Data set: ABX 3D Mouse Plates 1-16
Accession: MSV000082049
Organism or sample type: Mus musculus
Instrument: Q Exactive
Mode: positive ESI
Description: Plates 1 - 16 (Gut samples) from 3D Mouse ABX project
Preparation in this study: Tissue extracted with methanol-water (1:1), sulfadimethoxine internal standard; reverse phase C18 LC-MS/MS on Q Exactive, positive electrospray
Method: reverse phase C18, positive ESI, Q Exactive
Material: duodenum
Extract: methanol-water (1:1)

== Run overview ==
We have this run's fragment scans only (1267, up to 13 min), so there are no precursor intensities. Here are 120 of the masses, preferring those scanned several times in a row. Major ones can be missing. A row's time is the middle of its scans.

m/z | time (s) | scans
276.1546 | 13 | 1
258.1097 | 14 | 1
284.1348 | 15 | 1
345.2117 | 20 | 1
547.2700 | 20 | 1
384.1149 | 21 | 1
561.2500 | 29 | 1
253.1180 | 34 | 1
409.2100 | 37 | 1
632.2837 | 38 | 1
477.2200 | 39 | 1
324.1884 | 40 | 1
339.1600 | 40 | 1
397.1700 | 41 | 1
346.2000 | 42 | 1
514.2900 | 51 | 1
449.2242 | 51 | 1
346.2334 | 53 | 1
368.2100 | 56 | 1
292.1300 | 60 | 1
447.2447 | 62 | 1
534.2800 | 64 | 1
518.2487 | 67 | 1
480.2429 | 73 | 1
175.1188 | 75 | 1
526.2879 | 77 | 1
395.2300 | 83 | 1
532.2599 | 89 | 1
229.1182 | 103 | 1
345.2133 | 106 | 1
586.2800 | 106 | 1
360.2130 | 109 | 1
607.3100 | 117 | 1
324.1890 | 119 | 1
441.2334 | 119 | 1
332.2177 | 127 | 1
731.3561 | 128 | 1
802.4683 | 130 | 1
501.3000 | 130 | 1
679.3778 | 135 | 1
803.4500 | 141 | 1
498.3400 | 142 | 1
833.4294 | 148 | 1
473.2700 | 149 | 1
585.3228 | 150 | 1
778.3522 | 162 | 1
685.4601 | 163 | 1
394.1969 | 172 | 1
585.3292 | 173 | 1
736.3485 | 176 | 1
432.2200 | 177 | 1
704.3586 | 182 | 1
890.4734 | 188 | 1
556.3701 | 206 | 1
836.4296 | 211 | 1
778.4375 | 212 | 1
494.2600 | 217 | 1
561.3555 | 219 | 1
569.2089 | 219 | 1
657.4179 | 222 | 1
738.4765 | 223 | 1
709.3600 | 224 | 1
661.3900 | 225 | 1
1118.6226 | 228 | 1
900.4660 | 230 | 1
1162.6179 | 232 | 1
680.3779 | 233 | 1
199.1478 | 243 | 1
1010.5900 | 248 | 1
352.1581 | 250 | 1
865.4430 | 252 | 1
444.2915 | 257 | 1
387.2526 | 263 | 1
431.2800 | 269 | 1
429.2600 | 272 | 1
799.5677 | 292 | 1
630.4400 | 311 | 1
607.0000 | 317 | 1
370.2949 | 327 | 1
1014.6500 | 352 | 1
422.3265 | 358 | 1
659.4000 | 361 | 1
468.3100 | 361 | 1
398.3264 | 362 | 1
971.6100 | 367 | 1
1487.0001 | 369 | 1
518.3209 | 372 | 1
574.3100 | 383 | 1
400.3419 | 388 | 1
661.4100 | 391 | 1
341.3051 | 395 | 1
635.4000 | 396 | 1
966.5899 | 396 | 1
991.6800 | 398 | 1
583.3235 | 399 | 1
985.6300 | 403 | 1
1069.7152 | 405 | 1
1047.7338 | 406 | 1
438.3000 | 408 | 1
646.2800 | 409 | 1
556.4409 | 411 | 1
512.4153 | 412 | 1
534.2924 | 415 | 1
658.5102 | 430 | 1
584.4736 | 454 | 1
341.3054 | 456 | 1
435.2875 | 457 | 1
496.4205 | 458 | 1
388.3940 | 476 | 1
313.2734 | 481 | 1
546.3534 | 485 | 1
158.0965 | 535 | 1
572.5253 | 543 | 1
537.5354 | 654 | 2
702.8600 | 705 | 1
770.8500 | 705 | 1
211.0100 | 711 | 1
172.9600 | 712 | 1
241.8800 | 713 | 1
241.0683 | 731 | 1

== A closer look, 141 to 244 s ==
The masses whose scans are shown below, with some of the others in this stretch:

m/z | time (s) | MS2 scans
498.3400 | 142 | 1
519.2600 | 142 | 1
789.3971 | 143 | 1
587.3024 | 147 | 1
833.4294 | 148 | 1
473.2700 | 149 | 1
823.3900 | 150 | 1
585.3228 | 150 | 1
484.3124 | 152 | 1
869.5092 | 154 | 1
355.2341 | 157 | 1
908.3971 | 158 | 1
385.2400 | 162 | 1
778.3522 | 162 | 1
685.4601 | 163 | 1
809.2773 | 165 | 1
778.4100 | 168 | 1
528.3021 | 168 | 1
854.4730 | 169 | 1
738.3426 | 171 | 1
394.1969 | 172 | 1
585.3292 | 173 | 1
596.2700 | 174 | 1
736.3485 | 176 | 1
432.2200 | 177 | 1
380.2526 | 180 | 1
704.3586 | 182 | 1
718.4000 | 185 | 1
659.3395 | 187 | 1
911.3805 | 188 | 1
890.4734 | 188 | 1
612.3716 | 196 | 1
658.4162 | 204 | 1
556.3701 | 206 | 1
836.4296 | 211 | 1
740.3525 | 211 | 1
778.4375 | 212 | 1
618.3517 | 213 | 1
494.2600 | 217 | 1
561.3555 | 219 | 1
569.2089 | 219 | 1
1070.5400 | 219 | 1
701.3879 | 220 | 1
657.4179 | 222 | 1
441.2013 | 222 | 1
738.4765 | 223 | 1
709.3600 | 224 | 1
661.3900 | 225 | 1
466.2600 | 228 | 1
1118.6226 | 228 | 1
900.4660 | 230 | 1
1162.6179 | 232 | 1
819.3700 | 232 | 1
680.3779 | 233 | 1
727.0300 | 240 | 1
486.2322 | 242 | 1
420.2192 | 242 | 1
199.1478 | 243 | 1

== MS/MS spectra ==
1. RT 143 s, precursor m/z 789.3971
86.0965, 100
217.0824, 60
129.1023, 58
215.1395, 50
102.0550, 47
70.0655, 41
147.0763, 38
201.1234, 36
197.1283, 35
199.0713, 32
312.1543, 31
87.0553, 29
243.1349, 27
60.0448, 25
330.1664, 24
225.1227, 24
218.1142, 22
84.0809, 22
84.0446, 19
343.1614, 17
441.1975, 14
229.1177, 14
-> C33H57N8O14+; most likely C33H56N8O14 as [M+H]+. No structure assigned.
Fragment ions:
m/z 60.0448 C2H6NO+
m/z 70.0655 C4H8N+
m/z 84.0446 C4H6NO+
m/z 84.0809 C5H10N+
m/z 86.0965 C5H12N+
m/z 87.0553 C3H7N2O+
m/z 102.0550 C4H8NO2+
m/z 147.0763 C5H11N2O3+
m/z 197.1283 C10H17N2O2+
m/z 199.0713 C8H11N2O4+
m/z 201.1234 C9H17N2O3+
m/z 215.1395 C10H19N2O3+
m/z 225.1227 C11H17N2O3+
m/z 229.1177 C10H17N2O4+

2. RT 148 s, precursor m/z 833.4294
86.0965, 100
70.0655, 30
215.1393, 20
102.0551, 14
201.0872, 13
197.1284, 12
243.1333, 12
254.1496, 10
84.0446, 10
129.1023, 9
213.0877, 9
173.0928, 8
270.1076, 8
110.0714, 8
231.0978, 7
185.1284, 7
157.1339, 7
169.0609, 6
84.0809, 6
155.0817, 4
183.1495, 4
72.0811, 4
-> By mass alone: 169.0609 C7H9N2O3+, 157.1339 C8H17N2O+, 110.0714 C5H8N3+, 102.0551 C4H8NO2+, 86.0965 C5H12N+, 84.0809 C5H10N+, 84.0446 C4H6NO+, 70.0655 C4H8N+. Commonly read as 86.0965 (leucine or isoleucine immonium), 70.0655 (proline immonium), though other structures fit.

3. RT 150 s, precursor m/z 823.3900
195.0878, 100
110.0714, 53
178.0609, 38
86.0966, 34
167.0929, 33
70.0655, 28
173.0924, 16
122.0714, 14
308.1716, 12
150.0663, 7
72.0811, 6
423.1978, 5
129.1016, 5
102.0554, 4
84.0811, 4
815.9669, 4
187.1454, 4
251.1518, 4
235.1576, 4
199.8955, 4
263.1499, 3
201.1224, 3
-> By mass alone: 173.0924 C7H13N2O3+, 167.0929 C7H11N4O+, 122.0714 C6H8N3+, 110.0714 C5H8N3+, 86.0966 C5H12N+, 72.0811 C4H10N+, 70.0655 C4H8N+. Commonly read as 110.0714 (histidine immonium), 86.0966 (leucine or isoleucine immonium), 70.0655 (proline immonium), though other structures fit.

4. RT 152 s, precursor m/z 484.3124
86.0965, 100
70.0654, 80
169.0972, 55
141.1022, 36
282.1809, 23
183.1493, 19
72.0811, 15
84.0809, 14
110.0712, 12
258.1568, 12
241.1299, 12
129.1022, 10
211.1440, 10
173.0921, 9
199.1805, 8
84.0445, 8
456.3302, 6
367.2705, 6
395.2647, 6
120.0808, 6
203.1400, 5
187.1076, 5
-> C23H42N5O6+; most likely C23H41N5O6 as [M+H]+. No structure assigned.
Ranked candidates for C23H41N5O6 [M+H]+:
CCC(C)C(NC(=O)C(C)NC(=O)C1CCCN1)C(=O)NC(C(=O)NC(C)C(=O)O)C(C)CC (in silico): 0.12
CC(C)CC(N)C(=O)N1CCCC1C(=O)NC(C)C(=O)NC(CC(C)C)C(=O)NC(C)C(=O)O (in silico): 0.03
other: 0.85
Fragment ions:
m/z 70.0654 C4H8N+
m/z 72.0811 C4H10N+
m/z 84.0445 C4H6NO+
m/z 84.0809 C5H10N+
m/z 86.0965 C5H12N+
m/z 110.0712 C5H8N3+
m/z 120.0808 C8H10N+
m/z 141.1022 C7H13N2O+
m/z 169.0972 C8H13N2O2+
m/z 173.0921 C7H13N2O3+
m/z 183.1493 C10H19N2O+
m/z 187.1076 C8H15N2O3+
m/z 199.1805 C11H23N2O+
m/z 203.1400 C9H19N2O3+
m/z 211.1440 C11H19N2O2+
m/z 241.1299 C10H17N4O3+
m/z 258.1568 C10H20N5O3+
m/z 282.1809 C14H24N3O3+
m/z 367.2705 C19H35N4O3+
m/z 395.2647 C20H35N4O4+ (C3H7NO2 lost)

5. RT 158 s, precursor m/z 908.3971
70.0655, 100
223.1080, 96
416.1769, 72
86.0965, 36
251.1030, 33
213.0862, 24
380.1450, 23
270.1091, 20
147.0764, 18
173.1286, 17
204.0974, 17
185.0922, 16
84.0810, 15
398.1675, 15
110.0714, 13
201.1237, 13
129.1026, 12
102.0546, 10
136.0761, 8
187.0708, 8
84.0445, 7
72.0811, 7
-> By mass alone: 173.1286 C8H17N2O2+, 147.0764 C5H11N2O3+, 136.0761 C8H10NO+, 110.0714 C5H8N3+, 102.0546 C4H8NO2+, 86.0965 C5H12N+, 84.0810 C5H10N+, 84.0445 C4H6NO+, 72.0811 C4H10N+, 70.0655 C4H8N+. Commonly read as 86.0965 (leucine or isoleucine immonium), 84.0810 (lysine or pipecolate immonium), 70.0655 (proline immonium), though other structures fit.

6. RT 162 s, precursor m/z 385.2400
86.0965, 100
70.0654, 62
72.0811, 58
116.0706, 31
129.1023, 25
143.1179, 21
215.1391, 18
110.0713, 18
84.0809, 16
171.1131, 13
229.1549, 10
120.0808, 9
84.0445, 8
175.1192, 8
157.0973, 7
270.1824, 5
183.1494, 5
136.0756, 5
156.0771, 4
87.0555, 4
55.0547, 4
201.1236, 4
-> By mass alone: 171.1131 C8H15N2O2+, 157.0973 C7H13N2O2+, 143.1179 C7H15N2O+, 120.0808 C8H10N+, 116.0706 C5H10NO2+, 110.0713 C5H8N3+, 86.0965 C5H12N+, 84.0809 C5H10N+, 84.0445 C4H6NO+, 72.0811 C4H10N+, 70.0654 C4H8N+. Commonly read as 110.0713 (histidine immonium), 86.0965 (leucine or isoleucine immonium), 84.0809 (lysine or pipecolate immonium), though other structures fit.

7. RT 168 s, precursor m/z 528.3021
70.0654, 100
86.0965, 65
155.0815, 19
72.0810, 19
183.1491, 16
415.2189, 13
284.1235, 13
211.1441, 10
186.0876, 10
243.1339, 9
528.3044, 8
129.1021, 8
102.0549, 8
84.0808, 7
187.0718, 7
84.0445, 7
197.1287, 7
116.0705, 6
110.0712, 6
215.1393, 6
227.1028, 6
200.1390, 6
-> C24H42N5O8+; most likely C24H41N5O8 as [M+H]+. No structure assigned.
Fragment ions:
m/z 70.0654 C4H8N+
m/z 72.0810 C4H10N+
m/z 84.0445 C4H6NO+
m/z 84.0808 C5H10N+
m/z 86.0965 C5H12N+
m/z 102.0549 C4H8NO2+
m/z 110.0712 C5H8N3+
m/z 116.0705 C5H10NO2+
m/z 155.0815 C7H11N2O2+
m/z 183.1491 C10H19N2O+
m/z 186.0876 C7H12N3O3+
m/z 187.0718 C7H11N2O4+
m/z 197.1287 C10H17N2O2+
m/z 200.1390 C9H18N3O2+
m/z 211.1441 C11H19N2O2+
m/z 215.1393 C10H19N2O3+
m/z 227.1028 C10H15N2O4+
m/z 243.1339 C11H19N2O4+
m/z 284.1235 C12H18N3O5+
m/z 415.2189 C18H31N4O7+
m/z 528.3044 C24H42N5O8+ precursor

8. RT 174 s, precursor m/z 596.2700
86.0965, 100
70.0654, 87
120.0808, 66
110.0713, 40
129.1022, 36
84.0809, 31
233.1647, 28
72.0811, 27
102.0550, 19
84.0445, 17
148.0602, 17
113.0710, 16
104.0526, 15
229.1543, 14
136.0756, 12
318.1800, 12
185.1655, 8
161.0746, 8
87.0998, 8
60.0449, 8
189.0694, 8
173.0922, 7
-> By mass alone: 173.0922 C7H13N2O3+, 136.0756 C8H10NO+, 120.0808 C8H10N+, 113.0710 C5H9N2O+, 110.0713 C5H8N3+, 102.0550 C4H8NO2+, 86.0965 C5H12N+, 84.0809 C5H10N+, 84.0445 C4H6NO+, 72.0811 C4H10N+, 70.0654 C4H8N+, 60.0449 C2H6NO+. Commonly read as 120.0808 (phenylalanine immonium), 110.0713 (histidine immonium), 86.0965 (leucine or isoleucine immonium), though other structures fit.

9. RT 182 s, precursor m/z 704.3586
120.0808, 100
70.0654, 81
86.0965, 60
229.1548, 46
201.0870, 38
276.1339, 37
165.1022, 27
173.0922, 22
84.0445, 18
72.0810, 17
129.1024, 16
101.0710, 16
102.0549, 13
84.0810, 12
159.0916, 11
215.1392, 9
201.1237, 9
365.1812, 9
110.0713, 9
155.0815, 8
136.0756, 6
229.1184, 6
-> The ion is C33H50N7O10+.
Fragment ions:
m/z 70.0654 C4H8N+
m/z 72.0810 C4H10N+
m/z 84.0445 C4H6NO+
m/z 84.0810 C5H10N+
m/z 86.0965 C5H12N+
m/z 101.0710 C4H9N2O+
m/z 102.0549 C4H8NO2+
m/z 110.0713 C5H8N3+
m/z 120.0808 C8H10N+
m/z 136.0756 C8H10NO+
m/z 155.0815 C7H11N2O2+
m/z 159.0916 C10H11N2+
m/z 165.1022 C9H13N2O+
m/z 173.0922 C7H13N2O3+
m/z 201.0870 C8H13N2O4+
m/z 201.1237 C9H17N2O3+
m/z 215.1392 C10H19N2O3+
m/z 229.1184 C10H17N2O4+
m/z 229.1548 C11H21N2O3+
m/z 276.1339 C14H18N3O3+

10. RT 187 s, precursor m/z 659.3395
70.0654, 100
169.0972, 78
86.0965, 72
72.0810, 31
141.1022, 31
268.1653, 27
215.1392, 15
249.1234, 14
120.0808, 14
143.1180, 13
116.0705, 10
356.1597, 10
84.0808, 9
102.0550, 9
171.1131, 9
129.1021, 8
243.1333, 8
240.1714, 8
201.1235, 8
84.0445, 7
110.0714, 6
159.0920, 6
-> C32H47N6O9+; most likely C32H46N6O9 as [M+H]+. No structure assigned.
Fragment ions:
m/z 70.0654 C4H8N+
m/z 72.0810 C4H10N+
m/z 84.0445 C4H6NO+
m/z 84.0808 C5H10N+
m/z 86.0965 C5H12N+
m/z 102.0550 C4H8NO2+
m/z 110.0714 C5H8N3+
m/z 116.0705 C5H10NO2+
m/z 120.0808 C8H10N+
m/z 141.1022 C7H13N2O+
m/z 143.1180 C7H15N2O+
m/z 159.0920 C10H11N2+
m/z 169.0972 C8H13N2O2+
m/z 171.1131 C8H15N2O2+
m/z 201.1235 C9H17N2O3+
m/z 215.1392 C10H19N2O3+
m/z 240.1714 C12H22N3O2+
m/z 243.1333 C11H19N2O4+
m/z 249.1234 C13H17N2O3+
m/z 268.1653 C13H22N3O3+
m/z 356.1597 C19H22N3O4+

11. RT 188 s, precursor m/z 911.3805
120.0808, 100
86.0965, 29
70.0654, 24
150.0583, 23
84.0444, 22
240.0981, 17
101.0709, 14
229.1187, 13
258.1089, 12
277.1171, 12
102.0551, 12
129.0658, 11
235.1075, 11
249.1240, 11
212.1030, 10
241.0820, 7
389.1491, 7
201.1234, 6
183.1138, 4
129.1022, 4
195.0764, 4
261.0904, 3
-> By mass alone: 129.0658 C5H9N2O2+, 120.0808 C8H10N+, 102.0551 C4H8NO2+, 101.0709 C4H9N2O+, 86.0965 C5H12N+, 84.0444 C4H6NO+, 70.0654 C4H8N+. Commonly read as 120.0808 (phenylalanine immonium), 86.0965 (leucine or isoleucine immonium), 84.0444 (glutamate or glutamine fragment), though other structures fit.

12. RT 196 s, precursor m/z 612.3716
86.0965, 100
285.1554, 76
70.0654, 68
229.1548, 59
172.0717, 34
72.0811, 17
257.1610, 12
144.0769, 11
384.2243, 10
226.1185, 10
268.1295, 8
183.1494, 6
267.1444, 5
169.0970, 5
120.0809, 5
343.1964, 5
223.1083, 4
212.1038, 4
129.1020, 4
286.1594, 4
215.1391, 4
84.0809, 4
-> C28H50N7O8+; most likely C28H49N7O8 as [M+H]+. No structure assigned.
Fragment ions:
m/z 70.0654 C4H8N+
m/z 72.0811 C4H10N+
m/z 86.0965 C5H12N+
m/z 120.0809 C8H10N+
m/z 144.0769 C5H10N3O2+
m/z 169.0970 C8H13N2O2+
m/z 172.0717 C6H10N3O3+
m/z 183.1494 C10H19N2O+
m/z 212.1038 C9H14N3O3+
m/z 215.1391 C10H19N2O3+
m/z 223.1083 C11H15N2O3+
m/z 226.1185 C10H16N3O3+
m/z 229.1548 C11H21N2O3+
m/z 257.1610 C11H21N4O3+
m/z 268.1295 C12H18N3O4+
m/z 384.2243 C17H30N5O5+

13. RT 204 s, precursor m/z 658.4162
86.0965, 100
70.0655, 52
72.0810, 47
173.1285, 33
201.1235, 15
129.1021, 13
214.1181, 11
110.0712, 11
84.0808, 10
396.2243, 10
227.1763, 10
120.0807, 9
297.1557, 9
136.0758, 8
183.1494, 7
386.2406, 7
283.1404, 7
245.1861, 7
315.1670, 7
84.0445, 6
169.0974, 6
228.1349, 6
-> Tentative formulas, best first: C35H56N5O7+, score 0.11. By mass alone: 173.1285 C8H17N2O2+, 169.0974 C8H13N2O2+, 136.0758 C8H10NO+, 120.0807 C8H10N+, 110.0712 C5H8N3+, 86.0965 C5H12N+, 84.0808 C5H10N+, 84.0445 C4H6NO+, 72.0810 C4H10N+, 70.0655 C4H8N+. Commonly read as 86.0965 (leucine or isoleucine immonium), 70.0655 (proline immonium), though other structures fit.

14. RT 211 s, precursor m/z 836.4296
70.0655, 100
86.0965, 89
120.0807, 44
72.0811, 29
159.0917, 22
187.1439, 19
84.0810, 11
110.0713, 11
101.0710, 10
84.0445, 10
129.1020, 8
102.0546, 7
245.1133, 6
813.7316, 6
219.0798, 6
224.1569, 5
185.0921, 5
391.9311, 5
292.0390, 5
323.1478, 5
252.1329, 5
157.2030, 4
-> By mass alone: 159.0917 C10H11N2+, 120.0807 C8H10N+, 110.0713 C5H8N3+, 102.0546 C4H8NO2+, 101.0710 C4H9N2O+, 86.0965 C5H12N+, 84.0810 C5H10N+, 84.0445 C4H6NO+, 72.0811 C4H10N+, 70.0655 C4H8N+. Commonly read as 159.0917 (tryptophan immonium), 120.0807 (phenylalanine immonium), 86.0965 (leucine or isoleucine immonium), though other structures fit.

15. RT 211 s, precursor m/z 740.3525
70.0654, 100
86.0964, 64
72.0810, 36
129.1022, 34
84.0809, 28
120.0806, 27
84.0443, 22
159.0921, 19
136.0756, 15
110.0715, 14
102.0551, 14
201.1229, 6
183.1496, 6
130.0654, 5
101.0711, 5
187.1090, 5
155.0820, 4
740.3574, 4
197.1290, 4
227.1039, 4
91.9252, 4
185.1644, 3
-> By mass alone: 159.0921 C10H11N2+, 136.0756 C8H10NO+, 130.0654 C9H8N+, 120.0806 C8H10N+, 110.0715 C5H8N3+, 102.0551 C4H8NO2+, 101.0711 C4H9N2O+, 86.0964 C5H12N+, 84.0809 C5H10N+, 84.0443 C4H6NO+, 72.0810 C4H10N+, 70.0654 C4H8N+. Commonly read as 159.0921 (tryptophan immonium), 120.0806 (phenylalanine immonium), 86.0964 (leucine or isoleucine immonium), though other structures fit.

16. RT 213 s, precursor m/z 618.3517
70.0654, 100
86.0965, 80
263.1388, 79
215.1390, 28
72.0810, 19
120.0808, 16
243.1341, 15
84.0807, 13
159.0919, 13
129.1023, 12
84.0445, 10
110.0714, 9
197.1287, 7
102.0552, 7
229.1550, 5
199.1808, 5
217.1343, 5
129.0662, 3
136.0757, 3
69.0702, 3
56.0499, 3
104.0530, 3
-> The ion is C31H48N5O8+.
Fragment ions:
m/z 70.0654 C4H8N+
m/z 72.0810 C4H10N+
m/z 84.0445 C4H6NO+
m/z 84.0807 C5H10N+
m/z 86.0965 C5H12N+
m/z 102.0552 C4H8NO2+
m/z 110.0714 C5H8N3+
m/z 120.0808 C8H10N+
m/z 159.0919 C10H11N2+
m/z 197.1287 C10H17N2O2+
m/z 199.1808 C11H23N2O+
m/z 215.1390 C10H19N2O3+
m/z 217.1343 C13H17N2O+
m/z 229.1550 C11H21N2O3+
m/z 243.1341 C11H19N2O4+
m/z 263.1388 C14H19N2O3+

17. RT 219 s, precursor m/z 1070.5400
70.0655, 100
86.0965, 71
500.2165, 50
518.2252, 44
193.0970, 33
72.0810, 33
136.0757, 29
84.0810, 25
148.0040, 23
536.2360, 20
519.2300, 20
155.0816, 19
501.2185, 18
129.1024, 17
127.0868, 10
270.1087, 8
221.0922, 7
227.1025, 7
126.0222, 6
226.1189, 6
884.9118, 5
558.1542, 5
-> By mass alone: 155.0816 C7H11N2O2+, 136.0757 C8H10NO+, 127.0868 C6H11N2O+, 86.0965 C5H12N+, 84.0810 C5H10N+, 72.0810 C4H10N+, 70.0655 C4H8N+. Commonly read as 136.0757 (tyrosine immonium), 86.0965 (leucine or isoleucine immonium), 84.0810 (lysine or pipecolate immonium), though other structures fit.

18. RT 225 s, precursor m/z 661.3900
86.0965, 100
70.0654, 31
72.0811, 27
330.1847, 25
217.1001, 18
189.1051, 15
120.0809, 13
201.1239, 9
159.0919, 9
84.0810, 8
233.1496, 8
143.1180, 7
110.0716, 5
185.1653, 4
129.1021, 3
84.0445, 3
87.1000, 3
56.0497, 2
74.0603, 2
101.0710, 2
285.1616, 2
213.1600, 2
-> Tentative composition C31H54N6NaO8+. Another ion of the same compound would help confirm this.
Fragment ions:
m/z 70.0654 C4H8N+
m/z 72.0811 C4H10N+
m/z 84.0810 C5H10N+
m/z 86.0965 C5H12N+
m/z 110.0716 C5H8N3+
m/z 120.0809 C8H10N+
m/z 143.1180 C7H15N2O+
m/z 159.0919 C10H11N2+
m/z 201.1239 C9H17N2O3+
m/z 233.1496 C10H21N2O4+
m/z 330.1847 C23H24NO+

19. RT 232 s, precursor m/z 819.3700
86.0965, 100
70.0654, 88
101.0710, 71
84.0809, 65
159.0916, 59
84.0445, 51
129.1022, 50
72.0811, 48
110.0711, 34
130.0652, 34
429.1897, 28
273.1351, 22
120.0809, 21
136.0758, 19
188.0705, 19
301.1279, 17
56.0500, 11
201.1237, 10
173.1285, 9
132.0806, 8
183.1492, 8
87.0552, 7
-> By mass alone: 173.1285 C8H17N2O2+, 159.0916 C10H11N2+, 136.0758 C8H10NO+, 132.0806 C9H10N+, 130.0652 C9H8N+, 120.0809 C8H10N+, 110.0711 C5H8N3+, 101.0710 C4H9N2O+, 87.0552 C3H7N2O+, 86.0965 C5H12N+, 84.0809 C5H10N+, 84.0445 C4H6NO+, 72.0811 C4H10N+, 70.0654 C4H8N+, 56.0500 C3H6N+. Commonly read as 159.0916 (tryptophan immonium), 136.0758 (tyrosine immonium), 130.0652 (indole methylene), though other structures fit.

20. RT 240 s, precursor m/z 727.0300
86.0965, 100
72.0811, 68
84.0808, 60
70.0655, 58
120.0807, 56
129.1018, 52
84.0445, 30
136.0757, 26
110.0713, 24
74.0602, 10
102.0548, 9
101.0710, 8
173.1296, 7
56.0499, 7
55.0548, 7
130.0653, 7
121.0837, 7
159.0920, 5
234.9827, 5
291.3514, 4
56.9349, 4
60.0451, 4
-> By mass alone: 159.0920 C10H11N2+, 136.0757 C8H10NO+, 130.0653 C9H8N+, 120.0807 C8H10N+, 110.0713 C5H8N3+, 102.0548 C4H8NO2+, 101.0710 C4H9N2O+, 86.0965 C5H12N+, 84.0808 C5H10N+, 84.0445 C4H6NO+, 74.0602 C3H8NO+, 72.0811 C4H10N+, 70.0655 C4H8N+, 56.0499 C3H6N+, 55.0548 C4H7+. Commonly read as 136.0757 (tyrosine immonium), 120.0807 (phenylalanine immonium), 110.0713 (histidine immonium), though other structures fit.

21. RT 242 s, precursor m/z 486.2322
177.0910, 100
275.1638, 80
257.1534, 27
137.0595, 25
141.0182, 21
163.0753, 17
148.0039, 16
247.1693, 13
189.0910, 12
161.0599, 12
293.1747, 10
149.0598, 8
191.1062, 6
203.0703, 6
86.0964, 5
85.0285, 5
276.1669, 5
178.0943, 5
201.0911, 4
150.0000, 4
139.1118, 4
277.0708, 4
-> C23H36NO10+; most likely C23H32O10 as [M+NH4]+. No structure assigned.
Fragment ions:
m/z 85.0285 C4H5O2+
m/z 137.0595 C8H9O2+
m/z 141.0182 C6H5O4+
m/z 149.0598 C9H9O2+
m/z 161.0599 C10H9O2+
m/z 163.0753 C10H11O2+
m/z 177.0910 C11H13O2+
m/z 189.0910 C12H13O2+
m/z 191.1062 C12H15O2+
m/z 201.0911 C13H13O2+
m/z 203.0703 C12H11O3+
m/z 247.1693 C16H23O2+
m/z 257.1534 C17H21O2+
m/z 275.1638 C17H23O3+
m/z 293.1747 C17H25O4+

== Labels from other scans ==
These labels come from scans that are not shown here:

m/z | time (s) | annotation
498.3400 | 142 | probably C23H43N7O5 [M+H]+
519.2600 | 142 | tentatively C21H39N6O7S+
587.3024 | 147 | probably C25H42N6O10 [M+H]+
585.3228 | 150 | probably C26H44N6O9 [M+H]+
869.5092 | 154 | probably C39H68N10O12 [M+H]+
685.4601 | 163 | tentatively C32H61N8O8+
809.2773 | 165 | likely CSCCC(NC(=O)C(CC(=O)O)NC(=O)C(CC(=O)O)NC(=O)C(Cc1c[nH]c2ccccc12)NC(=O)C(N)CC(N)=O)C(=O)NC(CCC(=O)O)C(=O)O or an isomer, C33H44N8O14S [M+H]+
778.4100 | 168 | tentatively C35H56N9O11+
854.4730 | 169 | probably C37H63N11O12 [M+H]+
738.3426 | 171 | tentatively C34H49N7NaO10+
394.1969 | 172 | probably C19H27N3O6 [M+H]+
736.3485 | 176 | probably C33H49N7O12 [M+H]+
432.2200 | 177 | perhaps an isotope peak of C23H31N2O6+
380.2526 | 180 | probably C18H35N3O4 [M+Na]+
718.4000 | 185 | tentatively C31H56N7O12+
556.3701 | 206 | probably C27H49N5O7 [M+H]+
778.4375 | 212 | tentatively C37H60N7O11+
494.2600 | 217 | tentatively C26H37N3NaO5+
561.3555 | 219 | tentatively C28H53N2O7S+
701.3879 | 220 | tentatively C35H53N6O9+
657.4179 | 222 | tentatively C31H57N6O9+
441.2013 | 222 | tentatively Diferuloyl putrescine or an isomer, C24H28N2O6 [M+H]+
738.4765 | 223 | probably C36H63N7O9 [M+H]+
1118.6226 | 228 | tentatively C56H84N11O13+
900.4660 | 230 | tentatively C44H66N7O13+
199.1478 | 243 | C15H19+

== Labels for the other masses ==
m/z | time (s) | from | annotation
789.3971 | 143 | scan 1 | probably C33H56N8O14 [M+H]+
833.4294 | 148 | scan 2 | no label
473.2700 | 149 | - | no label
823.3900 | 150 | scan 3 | no label
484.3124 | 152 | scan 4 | probably C23H41N5O6 [M+H]+
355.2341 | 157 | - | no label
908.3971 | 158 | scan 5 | no label
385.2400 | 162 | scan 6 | no label
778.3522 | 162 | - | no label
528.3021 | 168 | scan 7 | probably C24H41N5O8 [M+H]+
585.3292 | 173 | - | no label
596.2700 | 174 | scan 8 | no label
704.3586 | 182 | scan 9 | C33H50N7O10+
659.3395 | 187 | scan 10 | probably C32H46N6O9 [M+H]+
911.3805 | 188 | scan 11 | no label
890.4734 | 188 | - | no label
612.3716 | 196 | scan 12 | probably C28H49N7O8 [M+H]+
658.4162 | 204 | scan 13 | no label
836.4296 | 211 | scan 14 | no label
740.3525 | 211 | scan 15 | no label
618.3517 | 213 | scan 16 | C31H48N5O8+
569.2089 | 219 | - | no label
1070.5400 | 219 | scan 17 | no label
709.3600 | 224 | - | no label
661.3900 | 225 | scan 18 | tentatively C31H54N6NaO8+
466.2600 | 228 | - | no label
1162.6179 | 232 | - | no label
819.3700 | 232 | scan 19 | no label
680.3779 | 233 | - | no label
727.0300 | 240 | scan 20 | no label
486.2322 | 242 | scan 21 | probably C23H32O10 [M+NH4]+
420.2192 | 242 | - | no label